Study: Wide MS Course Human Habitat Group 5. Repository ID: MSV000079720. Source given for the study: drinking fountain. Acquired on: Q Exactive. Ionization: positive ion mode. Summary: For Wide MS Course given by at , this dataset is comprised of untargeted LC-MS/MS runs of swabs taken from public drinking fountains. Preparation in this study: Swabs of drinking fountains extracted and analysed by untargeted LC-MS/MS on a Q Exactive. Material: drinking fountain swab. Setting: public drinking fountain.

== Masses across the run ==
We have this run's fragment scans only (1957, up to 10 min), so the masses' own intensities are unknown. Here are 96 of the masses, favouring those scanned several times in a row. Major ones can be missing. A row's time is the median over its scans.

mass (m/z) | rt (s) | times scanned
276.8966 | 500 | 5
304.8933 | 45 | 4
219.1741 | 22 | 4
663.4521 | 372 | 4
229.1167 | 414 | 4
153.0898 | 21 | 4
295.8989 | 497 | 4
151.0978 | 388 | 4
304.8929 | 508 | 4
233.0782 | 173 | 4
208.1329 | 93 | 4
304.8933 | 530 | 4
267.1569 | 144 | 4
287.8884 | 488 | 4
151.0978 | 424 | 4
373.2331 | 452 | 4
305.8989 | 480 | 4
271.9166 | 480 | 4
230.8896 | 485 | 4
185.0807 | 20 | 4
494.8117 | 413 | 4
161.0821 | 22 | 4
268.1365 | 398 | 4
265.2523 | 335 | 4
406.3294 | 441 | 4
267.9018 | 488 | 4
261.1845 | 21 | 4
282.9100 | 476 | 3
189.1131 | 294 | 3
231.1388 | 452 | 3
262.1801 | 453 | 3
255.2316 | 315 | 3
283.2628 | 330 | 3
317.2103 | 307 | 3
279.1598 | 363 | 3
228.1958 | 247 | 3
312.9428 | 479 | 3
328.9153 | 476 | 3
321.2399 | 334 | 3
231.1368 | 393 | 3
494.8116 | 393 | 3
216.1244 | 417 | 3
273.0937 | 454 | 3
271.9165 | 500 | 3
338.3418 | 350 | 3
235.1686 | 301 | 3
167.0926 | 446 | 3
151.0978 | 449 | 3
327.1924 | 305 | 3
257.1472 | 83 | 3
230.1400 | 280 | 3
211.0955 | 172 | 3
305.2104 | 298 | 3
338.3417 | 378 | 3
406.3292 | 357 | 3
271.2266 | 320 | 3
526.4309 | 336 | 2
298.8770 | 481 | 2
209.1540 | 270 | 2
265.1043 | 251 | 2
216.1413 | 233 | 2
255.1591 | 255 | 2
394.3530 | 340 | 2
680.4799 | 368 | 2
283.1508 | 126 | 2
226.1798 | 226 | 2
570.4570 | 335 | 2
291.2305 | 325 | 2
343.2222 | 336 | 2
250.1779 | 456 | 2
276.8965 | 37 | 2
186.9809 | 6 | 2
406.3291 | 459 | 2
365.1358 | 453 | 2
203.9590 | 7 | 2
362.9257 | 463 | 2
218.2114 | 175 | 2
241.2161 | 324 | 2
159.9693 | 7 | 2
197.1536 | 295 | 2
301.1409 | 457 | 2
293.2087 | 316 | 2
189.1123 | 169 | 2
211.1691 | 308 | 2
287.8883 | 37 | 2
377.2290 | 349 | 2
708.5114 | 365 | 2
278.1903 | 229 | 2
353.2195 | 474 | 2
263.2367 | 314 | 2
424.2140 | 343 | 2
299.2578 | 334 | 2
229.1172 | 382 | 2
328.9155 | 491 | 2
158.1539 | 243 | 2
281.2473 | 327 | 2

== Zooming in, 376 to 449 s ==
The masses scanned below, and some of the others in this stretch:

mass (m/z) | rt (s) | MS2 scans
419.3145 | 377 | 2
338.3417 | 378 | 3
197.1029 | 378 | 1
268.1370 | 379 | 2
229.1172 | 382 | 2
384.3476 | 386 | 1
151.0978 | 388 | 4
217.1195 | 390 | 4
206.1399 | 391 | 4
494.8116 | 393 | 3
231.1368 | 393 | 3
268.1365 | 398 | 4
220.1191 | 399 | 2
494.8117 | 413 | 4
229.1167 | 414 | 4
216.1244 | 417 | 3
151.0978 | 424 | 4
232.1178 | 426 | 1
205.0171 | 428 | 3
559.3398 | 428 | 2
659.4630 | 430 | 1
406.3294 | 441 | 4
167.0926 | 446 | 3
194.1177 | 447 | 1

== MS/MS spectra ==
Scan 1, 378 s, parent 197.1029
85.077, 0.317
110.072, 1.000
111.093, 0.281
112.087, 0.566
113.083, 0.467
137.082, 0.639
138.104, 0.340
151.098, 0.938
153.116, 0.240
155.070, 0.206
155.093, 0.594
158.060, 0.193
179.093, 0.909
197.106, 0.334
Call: Ion C8H13N4O2+, likely [M+H]+ of C8H12N4O2; structure open. Estimated probability 0.84.
Peaks: m/z 197.106 C8H13N4O2+ precursor; m/z 179.093 C8H11N4O+ loss of H2O; m/z 155.093 C6H11N4O+ loss of C2H2O; m/z 155.070 C6H9N3O2+•; m/z 151.098 C7H11N4+ loss of CH2O2; m/z 137.082 C6H9N4+ loss of C2H4O2; m/z 113.083 C4H9N4+ loss of C4H4O2; m/z 112.087 C5H10N3+ loss of C3H3NO2; m/z 110.072 C5H8N3+ loss of C3H5NO2
Ranked candidates for C8H12N4O2 [M+H]+: 2-acetamido-3-(1H-imidazol-5-yl)propanamide, CC(=O)NC(Cc1cnc[nH]1)C(N)=O, p=9%; N-acetyl-2-amino-3-(1H-imidazol-5-yl)propanamide, CC(=O)NC(=O)C(N)Cc1cnc[nH]1, p=6%; CC(=N)NC(Cc1cnc[nH]1)C(=O)O (in silico), p=3%; none of these, p=82%

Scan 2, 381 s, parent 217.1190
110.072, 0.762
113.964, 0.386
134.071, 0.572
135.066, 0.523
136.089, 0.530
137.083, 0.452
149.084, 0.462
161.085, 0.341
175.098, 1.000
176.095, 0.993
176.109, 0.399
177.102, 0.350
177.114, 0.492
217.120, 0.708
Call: Tentative composition C10H13N6+. This scan alone may not settle the call.

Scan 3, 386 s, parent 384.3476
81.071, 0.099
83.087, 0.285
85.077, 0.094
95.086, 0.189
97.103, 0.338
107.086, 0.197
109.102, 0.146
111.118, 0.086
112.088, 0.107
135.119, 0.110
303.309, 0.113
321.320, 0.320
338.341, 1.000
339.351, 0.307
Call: Tentative composition C23H46NO3+.

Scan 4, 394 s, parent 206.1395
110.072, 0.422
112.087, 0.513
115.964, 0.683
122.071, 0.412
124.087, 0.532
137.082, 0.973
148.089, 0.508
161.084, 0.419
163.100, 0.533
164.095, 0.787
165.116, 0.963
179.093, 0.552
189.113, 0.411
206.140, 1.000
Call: Tentative composition C10H16N5+. The call may need more than this one scan. Some main peaks are unassigned, so the spectrum may be mixed.

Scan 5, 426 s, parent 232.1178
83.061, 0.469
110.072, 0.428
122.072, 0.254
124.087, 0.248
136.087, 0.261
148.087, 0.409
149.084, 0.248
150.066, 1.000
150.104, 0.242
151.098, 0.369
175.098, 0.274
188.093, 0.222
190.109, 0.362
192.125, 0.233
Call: Precursor loses C2H2O to 190.109. Small ions: 124.087 C6H10N3+, 122.072 C6H8N3+, 110.072 C5H8N3+, 83.061 C4H7N2+. Often a marker: 110.072 (histidine immonium); isomers are possible. No formula scored well. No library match.

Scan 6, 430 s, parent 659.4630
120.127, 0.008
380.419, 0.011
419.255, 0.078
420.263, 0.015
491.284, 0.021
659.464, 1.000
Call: Formula candidates: C38H63N2O7+ 0.11. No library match.

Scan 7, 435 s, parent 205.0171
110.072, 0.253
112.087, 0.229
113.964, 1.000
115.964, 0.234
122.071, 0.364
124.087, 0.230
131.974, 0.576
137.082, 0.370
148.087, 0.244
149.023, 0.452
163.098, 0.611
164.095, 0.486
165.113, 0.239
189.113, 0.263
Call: No formula scored well. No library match.

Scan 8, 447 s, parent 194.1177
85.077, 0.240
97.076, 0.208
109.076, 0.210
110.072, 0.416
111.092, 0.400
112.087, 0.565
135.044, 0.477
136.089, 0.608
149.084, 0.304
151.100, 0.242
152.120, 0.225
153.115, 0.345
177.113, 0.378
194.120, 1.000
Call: Precursor loses C3H9N to 135.044. No formula scored well. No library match.

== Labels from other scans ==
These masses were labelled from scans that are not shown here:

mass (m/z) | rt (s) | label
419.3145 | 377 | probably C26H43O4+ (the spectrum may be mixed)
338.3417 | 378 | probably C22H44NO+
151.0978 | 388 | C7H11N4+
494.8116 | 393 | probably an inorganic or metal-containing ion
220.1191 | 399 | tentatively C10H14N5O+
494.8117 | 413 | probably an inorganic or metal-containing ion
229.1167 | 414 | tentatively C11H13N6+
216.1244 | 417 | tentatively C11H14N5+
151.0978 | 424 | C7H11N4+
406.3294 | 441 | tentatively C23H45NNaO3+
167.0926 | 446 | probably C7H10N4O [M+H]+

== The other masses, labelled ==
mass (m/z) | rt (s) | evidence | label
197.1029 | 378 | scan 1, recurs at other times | probably C8H12N4O2 [M+H]+ (perhaps background, or a peak's tail)
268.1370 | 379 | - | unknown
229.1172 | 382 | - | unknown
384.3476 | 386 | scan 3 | tentatively C23H46NO3+
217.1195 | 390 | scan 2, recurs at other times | tentatively C10H13N6+ (perhaps background, or a peak's tail)
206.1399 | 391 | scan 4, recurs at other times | tentatively C10H16N5+ (the spectrum may be mixed) (perhaps background, or a peak's tail)
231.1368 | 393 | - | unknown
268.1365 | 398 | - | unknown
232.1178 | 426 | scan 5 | unknown
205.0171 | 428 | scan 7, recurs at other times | unknown (perhaps background, or a peak's tail)
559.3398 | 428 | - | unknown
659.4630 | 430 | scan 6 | unknown
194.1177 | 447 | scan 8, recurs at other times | unknown (perhaps background, or a peak's tail)